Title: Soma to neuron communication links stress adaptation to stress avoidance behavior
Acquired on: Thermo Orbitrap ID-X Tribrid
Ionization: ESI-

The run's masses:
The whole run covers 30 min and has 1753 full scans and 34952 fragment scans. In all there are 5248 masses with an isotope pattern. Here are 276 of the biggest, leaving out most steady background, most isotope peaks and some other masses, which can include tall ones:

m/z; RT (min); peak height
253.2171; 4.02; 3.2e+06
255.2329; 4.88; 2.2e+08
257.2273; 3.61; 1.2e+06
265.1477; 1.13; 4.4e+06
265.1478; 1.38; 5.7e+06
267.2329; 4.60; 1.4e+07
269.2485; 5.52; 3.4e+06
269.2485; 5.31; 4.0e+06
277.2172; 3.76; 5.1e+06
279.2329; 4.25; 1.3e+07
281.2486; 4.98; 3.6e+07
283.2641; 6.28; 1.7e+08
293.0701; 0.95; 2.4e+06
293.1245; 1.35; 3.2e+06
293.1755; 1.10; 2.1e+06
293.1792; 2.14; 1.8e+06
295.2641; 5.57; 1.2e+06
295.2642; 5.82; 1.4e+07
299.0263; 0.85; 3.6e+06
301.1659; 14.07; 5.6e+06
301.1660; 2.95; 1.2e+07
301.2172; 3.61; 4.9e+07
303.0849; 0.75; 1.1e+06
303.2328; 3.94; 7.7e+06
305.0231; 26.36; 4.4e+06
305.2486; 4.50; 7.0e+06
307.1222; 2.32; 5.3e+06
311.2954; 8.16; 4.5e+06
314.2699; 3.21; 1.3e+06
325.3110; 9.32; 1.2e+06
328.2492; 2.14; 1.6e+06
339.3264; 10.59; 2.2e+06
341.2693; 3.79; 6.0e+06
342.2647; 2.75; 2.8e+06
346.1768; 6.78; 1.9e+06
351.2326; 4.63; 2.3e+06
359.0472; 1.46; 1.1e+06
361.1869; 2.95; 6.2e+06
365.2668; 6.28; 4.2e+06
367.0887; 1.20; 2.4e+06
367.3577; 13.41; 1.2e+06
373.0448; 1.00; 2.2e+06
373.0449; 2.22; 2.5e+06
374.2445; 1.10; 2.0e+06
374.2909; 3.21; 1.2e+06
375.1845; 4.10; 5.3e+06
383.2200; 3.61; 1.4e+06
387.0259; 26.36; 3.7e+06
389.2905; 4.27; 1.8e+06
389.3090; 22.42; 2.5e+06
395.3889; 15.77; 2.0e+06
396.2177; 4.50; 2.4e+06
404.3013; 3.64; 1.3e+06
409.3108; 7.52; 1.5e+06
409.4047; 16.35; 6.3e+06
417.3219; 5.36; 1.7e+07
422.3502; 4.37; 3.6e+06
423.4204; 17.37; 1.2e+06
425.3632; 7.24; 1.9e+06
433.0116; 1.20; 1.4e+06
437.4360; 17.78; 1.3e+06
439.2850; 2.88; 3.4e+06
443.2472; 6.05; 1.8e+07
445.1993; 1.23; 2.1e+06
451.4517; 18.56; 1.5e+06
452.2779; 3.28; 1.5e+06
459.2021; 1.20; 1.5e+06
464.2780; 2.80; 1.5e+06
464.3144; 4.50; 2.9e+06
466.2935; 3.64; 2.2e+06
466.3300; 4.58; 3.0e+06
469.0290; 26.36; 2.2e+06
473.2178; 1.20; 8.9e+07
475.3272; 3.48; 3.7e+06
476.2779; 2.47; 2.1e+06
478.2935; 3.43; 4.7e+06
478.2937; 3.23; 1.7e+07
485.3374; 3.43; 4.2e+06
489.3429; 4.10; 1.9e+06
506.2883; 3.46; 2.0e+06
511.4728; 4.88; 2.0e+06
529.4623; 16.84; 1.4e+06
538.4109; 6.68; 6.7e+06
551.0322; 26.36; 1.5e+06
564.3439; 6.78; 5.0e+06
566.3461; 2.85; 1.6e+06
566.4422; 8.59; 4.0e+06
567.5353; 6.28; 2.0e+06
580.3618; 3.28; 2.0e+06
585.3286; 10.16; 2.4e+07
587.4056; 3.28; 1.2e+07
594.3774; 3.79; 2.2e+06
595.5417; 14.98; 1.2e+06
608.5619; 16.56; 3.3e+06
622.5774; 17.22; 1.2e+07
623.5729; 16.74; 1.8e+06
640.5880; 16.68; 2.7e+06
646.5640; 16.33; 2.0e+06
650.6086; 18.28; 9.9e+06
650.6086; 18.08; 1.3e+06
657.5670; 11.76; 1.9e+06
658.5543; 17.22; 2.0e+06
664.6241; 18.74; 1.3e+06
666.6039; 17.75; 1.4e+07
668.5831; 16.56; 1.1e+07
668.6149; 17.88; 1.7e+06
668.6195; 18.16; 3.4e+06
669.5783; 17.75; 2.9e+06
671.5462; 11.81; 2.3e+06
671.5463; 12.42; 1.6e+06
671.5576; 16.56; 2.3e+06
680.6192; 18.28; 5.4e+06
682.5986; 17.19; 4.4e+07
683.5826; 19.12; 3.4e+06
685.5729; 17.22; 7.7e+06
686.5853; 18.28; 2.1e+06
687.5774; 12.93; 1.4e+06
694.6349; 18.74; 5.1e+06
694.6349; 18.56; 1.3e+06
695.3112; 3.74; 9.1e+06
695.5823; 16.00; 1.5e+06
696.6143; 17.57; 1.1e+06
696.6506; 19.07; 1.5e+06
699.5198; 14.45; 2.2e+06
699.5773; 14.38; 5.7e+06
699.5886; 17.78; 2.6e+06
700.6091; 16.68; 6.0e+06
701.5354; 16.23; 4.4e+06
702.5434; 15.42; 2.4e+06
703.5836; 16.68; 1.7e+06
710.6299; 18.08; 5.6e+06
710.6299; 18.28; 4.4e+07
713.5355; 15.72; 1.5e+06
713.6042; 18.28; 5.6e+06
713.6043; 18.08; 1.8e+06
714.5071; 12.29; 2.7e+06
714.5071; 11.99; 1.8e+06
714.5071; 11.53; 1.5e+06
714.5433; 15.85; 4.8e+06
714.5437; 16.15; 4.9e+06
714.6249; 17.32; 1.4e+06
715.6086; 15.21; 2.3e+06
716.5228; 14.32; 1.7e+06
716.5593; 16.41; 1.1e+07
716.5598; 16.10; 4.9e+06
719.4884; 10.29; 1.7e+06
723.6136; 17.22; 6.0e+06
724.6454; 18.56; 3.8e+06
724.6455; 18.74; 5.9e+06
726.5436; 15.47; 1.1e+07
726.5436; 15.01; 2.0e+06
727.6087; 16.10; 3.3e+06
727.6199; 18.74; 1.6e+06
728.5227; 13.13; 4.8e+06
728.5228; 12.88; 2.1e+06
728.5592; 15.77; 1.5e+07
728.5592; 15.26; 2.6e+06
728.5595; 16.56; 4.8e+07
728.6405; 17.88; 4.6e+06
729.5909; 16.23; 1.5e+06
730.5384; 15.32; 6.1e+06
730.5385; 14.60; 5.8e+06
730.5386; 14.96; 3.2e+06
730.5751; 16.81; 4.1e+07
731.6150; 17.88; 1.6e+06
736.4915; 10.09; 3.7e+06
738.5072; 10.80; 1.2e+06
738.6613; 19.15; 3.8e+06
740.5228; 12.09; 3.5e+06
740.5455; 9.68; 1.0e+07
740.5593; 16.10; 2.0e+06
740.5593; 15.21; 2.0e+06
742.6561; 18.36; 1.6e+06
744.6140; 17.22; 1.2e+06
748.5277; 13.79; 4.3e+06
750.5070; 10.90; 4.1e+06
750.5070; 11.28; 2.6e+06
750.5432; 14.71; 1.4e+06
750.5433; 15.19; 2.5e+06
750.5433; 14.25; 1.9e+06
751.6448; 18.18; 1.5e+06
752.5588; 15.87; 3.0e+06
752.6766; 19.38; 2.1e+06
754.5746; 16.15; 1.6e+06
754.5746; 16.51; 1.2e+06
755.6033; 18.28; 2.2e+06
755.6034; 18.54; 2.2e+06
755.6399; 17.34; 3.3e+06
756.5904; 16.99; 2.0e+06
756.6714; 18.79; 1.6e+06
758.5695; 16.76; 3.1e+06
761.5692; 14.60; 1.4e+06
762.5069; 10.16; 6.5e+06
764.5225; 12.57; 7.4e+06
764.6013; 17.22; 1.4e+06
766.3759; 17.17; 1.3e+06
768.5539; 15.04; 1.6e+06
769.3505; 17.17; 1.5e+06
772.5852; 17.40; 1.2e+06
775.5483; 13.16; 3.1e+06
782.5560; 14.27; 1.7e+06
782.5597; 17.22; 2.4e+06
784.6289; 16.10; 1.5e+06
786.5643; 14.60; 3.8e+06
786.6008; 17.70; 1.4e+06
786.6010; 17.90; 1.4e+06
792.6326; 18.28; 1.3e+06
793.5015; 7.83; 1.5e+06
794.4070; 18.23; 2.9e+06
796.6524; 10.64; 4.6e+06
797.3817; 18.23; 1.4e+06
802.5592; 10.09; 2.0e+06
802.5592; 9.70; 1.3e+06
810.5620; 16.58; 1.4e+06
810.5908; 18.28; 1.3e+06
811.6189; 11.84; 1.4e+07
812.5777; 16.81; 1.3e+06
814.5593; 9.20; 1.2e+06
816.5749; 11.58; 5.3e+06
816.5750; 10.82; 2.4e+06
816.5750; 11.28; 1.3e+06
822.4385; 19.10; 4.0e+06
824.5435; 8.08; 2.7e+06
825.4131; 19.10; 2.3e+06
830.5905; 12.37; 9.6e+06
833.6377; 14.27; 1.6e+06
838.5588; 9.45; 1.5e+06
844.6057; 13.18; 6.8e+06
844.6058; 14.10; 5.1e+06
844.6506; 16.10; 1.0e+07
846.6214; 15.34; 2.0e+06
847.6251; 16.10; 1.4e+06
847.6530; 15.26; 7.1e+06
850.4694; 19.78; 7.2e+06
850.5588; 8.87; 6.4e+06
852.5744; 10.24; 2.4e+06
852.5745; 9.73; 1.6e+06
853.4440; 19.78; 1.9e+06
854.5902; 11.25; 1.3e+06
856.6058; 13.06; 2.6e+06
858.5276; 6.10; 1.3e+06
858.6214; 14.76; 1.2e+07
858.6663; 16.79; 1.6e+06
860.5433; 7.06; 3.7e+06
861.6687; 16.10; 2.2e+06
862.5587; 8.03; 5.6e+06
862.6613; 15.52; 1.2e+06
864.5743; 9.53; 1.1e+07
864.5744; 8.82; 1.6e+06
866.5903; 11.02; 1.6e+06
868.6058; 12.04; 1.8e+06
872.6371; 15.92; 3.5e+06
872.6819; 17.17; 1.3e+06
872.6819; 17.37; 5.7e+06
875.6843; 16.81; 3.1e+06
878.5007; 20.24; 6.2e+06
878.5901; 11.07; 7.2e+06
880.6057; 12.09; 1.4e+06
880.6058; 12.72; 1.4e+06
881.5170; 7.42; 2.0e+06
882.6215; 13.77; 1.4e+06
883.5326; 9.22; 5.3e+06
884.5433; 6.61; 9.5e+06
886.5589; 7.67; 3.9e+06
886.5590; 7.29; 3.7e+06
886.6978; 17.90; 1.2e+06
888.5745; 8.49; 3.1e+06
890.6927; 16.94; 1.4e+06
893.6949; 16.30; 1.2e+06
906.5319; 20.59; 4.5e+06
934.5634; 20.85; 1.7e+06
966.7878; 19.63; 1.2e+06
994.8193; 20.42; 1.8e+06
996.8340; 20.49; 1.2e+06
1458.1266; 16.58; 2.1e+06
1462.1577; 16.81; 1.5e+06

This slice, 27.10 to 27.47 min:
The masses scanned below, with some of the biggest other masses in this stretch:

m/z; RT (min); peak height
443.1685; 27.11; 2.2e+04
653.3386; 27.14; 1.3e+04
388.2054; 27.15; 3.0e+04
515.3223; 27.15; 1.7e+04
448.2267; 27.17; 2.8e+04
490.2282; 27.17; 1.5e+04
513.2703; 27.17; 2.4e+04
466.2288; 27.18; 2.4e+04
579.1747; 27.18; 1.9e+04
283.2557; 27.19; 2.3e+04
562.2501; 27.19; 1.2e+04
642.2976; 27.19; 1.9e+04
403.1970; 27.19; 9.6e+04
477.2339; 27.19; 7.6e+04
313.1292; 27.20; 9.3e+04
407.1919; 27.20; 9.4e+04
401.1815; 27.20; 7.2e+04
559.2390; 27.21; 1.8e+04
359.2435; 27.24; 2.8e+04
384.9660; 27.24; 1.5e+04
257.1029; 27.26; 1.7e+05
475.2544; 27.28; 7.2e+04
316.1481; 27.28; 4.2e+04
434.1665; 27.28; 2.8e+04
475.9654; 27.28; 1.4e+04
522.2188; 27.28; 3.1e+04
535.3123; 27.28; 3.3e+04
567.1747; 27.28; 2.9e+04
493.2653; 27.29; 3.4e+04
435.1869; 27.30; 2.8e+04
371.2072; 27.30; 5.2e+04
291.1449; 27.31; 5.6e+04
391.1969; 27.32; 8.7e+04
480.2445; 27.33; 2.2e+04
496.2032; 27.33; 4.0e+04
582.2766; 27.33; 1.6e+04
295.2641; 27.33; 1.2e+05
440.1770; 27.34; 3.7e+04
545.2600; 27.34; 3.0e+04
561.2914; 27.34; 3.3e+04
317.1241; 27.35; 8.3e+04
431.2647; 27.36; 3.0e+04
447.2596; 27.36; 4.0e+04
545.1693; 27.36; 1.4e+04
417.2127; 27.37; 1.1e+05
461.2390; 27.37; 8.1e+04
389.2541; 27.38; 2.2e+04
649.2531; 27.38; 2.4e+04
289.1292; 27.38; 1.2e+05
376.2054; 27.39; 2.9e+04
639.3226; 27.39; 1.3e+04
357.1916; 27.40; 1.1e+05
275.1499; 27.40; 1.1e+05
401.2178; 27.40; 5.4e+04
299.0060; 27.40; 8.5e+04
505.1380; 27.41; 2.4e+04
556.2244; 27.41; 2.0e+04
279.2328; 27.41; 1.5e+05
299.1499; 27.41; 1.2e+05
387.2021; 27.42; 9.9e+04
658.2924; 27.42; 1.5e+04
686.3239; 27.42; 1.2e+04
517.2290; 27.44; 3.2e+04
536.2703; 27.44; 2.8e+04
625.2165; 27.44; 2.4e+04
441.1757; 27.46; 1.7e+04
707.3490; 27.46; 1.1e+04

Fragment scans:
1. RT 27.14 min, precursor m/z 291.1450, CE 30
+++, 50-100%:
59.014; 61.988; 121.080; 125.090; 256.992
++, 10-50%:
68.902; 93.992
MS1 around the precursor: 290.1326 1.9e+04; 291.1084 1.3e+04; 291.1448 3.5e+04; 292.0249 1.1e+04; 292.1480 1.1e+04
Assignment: Ion formula probably C13H23O7-. This scan alone may not settle the call. Some main peaks are unassigned, so the spectrum may be mixed. The spectrum may be mixed.

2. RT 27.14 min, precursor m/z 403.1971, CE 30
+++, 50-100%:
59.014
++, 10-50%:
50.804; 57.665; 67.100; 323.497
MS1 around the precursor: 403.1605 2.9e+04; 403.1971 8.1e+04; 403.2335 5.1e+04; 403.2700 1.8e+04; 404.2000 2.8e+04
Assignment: Ion formula C19H31O9-; adduct and structure open. This scan alone may not settle the call. Estimated probability 0.91. The spectrum may be mixed.
Annotated peaks: 59.014: C2H3O2-

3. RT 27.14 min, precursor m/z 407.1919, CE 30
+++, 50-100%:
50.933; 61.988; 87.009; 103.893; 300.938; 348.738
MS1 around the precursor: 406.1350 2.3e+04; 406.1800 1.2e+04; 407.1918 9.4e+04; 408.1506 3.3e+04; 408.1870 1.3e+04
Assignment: Ion formula probably C18H31O10-. This scan alone may not settle the call. Some main peaks are unassigned, so the spectrum may be mixed.

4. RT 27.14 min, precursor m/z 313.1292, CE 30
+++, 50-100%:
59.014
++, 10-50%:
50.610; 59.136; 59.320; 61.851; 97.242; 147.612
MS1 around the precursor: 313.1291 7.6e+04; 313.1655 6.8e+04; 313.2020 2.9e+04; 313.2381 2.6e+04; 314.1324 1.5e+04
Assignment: Ion formula probably C15H21O7-. This scan alone may not settle the call. Some main peaks are unassigned, so the spectrum may be mixed. The spectrum may be mixed.

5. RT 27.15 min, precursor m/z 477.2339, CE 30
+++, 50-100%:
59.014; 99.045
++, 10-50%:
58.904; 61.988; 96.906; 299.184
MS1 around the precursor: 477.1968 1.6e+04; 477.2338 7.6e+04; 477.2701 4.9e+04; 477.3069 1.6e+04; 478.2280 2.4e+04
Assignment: Ion formula probably C22H37O11-. This scan alone may not settle the call. The spectrum may be mixed.

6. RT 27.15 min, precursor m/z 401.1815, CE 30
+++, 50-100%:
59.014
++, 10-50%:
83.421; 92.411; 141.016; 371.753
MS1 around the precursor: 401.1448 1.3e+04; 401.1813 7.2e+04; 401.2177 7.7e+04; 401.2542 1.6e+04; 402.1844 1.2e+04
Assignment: Ion formula C19H29O9-; adduct and structure open. This scan alone may not settle the call. Some main peaks are unassigned, so the spectrum may be mixed. The spectrum may be mixed.

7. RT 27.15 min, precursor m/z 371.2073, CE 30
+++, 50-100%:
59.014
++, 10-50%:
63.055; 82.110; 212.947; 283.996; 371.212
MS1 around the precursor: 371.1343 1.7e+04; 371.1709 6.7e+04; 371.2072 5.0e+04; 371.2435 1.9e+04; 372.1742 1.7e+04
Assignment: Ion formula probably C19H31O7-. The spectrum may be mixed.

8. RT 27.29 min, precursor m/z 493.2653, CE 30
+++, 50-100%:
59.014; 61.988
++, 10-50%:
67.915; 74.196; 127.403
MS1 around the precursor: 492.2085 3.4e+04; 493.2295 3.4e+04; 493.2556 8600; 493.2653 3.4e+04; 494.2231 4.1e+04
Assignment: Ion formula probably C23H41O11-. This ion alone may not settle the call. Some main peaks are unassigned, so the spectrum may be mixed. The spectrum may be mixed.

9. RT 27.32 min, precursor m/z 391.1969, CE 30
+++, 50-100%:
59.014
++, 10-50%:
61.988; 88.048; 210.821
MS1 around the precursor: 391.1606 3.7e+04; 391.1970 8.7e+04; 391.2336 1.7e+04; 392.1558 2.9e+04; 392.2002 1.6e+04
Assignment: Ion formula probably C18H31O9-. Some main peaks are unassigned, so the spectrum may be mixed.

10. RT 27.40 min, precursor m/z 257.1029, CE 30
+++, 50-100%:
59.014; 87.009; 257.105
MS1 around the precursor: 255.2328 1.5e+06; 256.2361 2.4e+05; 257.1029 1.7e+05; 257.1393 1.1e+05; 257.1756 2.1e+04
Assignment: Ion formula C12H17O6-; adduct and structure open. This scan alone may not settle the call. Estimated probability 0.96. The spectrum may be mixed.
Annotated peaks: 59.014: C2H3O2-; 87.009: C3H3O3-; 257.105: precursor

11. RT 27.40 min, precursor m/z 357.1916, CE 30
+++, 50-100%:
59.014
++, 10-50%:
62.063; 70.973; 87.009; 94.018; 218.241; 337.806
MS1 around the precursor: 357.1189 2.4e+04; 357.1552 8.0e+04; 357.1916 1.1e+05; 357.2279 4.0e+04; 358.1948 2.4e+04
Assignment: Ion formula probably C18H29O7-. This scan alone may not settle the call. Some main peaks are unassigned, so the spectrum may be mixed. The spectrum may be mixed.

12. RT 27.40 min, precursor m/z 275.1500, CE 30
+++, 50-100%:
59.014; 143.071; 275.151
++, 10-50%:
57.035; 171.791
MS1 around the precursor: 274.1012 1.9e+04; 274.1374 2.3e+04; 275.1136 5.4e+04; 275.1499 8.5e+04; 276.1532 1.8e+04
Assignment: Ion formula probably C13H23O6-. Estimated probability 0.88.
Annotated peaks: 57.035: C3H5O-; 59.014: C2H3O2-; 143.071: C7H11O3-; 275.151: precursor

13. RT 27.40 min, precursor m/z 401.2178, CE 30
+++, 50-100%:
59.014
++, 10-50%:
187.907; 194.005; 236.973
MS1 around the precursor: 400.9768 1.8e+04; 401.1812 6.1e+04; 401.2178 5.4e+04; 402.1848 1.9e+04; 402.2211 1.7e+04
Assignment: Ion formula probably C20H33O8-. Estimated probability 0.89. The spectrum may be mixed.
Annotated peaks: 59.014: C2H3O2-

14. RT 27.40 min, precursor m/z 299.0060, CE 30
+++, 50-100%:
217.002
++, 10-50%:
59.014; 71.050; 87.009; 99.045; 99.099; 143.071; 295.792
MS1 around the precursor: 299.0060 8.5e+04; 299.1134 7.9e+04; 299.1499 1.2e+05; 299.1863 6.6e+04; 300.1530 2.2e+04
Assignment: No formula scored well. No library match. The spectrum may be mixed.

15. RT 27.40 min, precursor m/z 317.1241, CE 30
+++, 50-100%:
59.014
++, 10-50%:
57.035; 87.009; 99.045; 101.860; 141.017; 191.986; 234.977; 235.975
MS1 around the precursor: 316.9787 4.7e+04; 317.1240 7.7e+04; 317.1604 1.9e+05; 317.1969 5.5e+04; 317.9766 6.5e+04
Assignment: Ion formula probably C14H21O8-. The call may need more than this one scan. Estimated probability 0.73. The spectrum may be mixed.
Annotated peaks: 57.035: C3H5O-; 59.014: C2H3O2-; 87.009: C3H3O3-; 99.045: C5H7O2-

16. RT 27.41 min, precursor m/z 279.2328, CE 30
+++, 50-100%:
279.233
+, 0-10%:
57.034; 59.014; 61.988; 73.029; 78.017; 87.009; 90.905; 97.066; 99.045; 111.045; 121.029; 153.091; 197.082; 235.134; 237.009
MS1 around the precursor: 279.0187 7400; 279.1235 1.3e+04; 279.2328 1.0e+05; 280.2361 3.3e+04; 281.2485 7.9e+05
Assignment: Ion formula C18H31O2-; adduct and structure open. Estimated probability 0.98.
Annotated peaks: 57.034: C3H5O-; 59.014: C2H3O2-; 73.029: C3H5O2-; 97.066: C6H9O-; 99.045: C5H7O2-; 111.045: C6H7O2-; 153.091: C9H13O2-; 279.233: precursor

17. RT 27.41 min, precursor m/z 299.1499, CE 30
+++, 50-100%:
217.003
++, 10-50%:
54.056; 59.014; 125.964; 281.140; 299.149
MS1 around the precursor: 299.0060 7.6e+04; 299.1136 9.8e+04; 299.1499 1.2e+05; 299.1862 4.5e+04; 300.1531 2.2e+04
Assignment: Ion formula probably C15H23O6-. This ion alone may not settle the call. Some main peaks are unassigned, so the spectrum may be mixed. The spectrum may be mixed.

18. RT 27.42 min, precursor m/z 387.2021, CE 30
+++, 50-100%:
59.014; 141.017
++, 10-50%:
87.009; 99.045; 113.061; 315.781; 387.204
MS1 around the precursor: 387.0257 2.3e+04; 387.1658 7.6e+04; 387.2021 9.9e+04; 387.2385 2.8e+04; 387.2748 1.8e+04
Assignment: Ion formula probably C19H31O8-. Estimated probability 0.57. The spectrum may be mixed.
Annotated peaks: 59.014: C2H3O2-; 87.009: C3H3O3-; 99.045: C5H7O2-; 113.061: C6H9O2-; 387.204: precursor

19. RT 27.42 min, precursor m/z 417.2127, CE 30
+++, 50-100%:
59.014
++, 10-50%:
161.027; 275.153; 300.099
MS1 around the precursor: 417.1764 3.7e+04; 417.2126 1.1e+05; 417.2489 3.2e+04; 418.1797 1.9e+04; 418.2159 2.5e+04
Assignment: Ion formula probably C20H33O9-. This scan alone may not settle the call. Estimated probability 0.88.
Annotated peaks: 59.014: C2H3O2-

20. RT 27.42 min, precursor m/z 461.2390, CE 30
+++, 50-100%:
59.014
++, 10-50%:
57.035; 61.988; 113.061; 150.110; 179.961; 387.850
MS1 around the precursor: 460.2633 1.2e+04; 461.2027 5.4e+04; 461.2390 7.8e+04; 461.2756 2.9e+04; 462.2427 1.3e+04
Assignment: Ion formula probably C22H37O10-. Estimated probability 0.66. The spectrum may be mixed.
Annotated peaks: 57.035: C3H5O-; 59.014: C2H3O2-; 113.061: C6H9O2-

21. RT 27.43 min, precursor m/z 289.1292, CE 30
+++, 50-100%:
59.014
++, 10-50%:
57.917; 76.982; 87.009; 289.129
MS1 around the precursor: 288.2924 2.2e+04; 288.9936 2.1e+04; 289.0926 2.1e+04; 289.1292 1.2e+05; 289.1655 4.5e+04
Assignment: Ion formula C13H21O7-; adduct and structure open. This scan alone may not settle the call. Estimated probability 0.95.
Annotated peaks: 59.014: C2H3O2-; 87.009: C3H3O3-; 289.129: precursor

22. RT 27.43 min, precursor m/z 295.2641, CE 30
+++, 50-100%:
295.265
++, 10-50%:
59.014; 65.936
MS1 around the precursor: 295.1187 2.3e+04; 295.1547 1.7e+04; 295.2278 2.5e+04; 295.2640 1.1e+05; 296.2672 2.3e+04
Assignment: Ion formula probably C19H35O2-. This scan alone may not settle the call.

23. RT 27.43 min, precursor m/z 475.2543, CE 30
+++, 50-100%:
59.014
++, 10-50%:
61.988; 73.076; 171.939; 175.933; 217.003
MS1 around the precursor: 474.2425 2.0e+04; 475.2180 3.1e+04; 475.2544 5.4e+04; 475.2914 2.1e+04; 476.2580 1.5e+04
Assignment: Ion formula C23H39O10-; adduct and structure open. This ion alone may not settle the call. Some main peaks are unassigned, so the spectrum may be mixed. The spectrum may be mixed.

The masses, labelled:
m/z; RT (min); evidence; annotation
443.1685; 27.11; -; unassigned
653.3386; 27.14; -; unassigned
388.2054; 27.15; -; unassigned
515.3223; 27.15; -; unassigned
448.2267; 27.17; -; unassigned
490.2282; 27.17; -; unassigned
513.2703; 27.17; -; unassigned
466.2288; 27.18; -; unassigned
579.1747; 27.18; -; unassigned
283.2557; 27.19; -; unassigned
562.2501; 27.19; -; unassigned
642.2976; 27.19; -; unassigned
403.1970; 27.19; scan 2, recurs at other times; probably C19H31O9- (the spectrum may be mixed) (perhaps background, or a peak's tail)
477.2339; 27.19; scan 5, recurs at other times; tentatively C22H37O11- (the spectrum may be mixed) (perhaps background, or a peak's tail)
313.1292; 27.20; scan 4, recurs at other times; tentatively C15H21O7- (the spectrum may be mixed) (perhaps background, or a peak's tail)
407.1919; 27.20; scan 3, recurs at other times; tentatively C18H31O10- (the spectrum may be mixed) (perhaps background, or a peak's tail)
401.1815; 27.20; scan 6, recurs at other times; probably C19H29O9- (the spectrum may be mixed) (perhaps background, or a peak's tail)
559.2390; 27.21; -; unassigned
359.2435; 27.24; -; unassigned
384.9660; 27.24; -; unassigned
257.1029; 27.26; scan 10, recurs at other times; probably C12H17O6- (the spectrum may be mixed) (perhaps background, or a peak's tail)
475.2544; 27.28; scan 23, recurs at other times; probably C23H39O10- (the spectrum may be mixed) (perhaps background, or a peak's tail)
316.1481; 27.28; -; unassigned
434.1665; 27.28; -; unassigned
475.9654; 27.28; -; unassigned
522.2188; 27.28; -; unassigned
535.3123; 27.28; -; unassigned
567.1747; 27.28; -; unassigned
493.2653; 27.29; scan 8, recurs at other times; tentatively C23H41O11- (the spectrum may be mixed) (perhaps background, or a peak's tail)
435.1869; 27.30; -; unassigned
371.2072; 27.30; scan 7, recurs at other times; tentatively C19H31O7- (the spectrum may be mixed) (perhaps background, or a peak's tail)
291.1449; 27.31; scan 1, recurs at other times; tentatively C13H23O7- (the spectrum may be mixed) (perhaps background, or a peak's tail)
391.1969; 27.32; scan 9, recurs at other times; tentatively C18H31O9- (the spectrum may be mixed) (perhaps background, or a peak's tail)
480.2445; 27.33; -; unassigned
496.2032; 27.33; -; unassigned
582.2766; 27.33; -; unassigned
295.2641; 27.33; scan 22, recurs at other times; tentatively C19H35O2- (perhaps background, or a peak's tail)
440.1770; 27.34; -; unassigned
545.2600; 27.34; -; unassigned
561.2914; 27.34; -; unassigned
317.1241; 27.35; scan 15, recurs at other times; tentatively C14H21O8- (the spectrum may be mixed) (perhaps background, or a peak's tail)
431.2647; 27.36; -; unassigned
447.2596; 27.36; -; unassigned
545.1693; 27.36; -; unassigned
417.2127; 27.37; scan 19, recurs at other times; tentatively C20H33O9- (perhaps background, or a peak's tail)
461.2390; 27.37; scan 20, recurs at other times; tentatively C22H37O10- (the spectrum may be mixed) (perhaps background, or a peak's tail)
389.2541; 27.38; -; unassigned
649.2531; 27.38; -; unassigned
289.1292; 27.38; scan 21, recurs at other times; probably C13H21O7- (perhaps background, or a peak's tail)
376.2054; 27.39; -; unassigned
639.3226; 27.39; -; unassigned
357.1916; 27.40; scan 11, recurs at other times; tentatively C18H29O7- (the spectrum may be mixed) (perhaps background, or a peak's tail)
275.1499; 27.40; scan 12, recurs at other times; tentatively C13H23O6- (perhaps background, or a peak's tail)
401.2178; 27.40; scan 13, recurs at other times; tentatively C20H33O8- (the spectrum may be mixed) (perhaps background, or a peak's tail)
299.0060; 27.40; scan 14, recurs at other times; unassigned (perhaps background, or a peak's tail)
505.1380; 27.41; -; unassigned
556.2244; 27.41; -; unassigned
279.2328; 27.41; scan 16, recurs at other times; C18H31O2- (perhaps background, or a peak's tail)
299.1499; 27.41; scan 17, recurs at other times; tentatively C15H23O6- (the spectrum may be mixed) (perhaps background, or a peak's tail)
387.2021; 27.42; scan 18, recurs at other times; tentatively C19H31O8- (the spectrum may be mixed) (perhaps background, or a peak's tail)
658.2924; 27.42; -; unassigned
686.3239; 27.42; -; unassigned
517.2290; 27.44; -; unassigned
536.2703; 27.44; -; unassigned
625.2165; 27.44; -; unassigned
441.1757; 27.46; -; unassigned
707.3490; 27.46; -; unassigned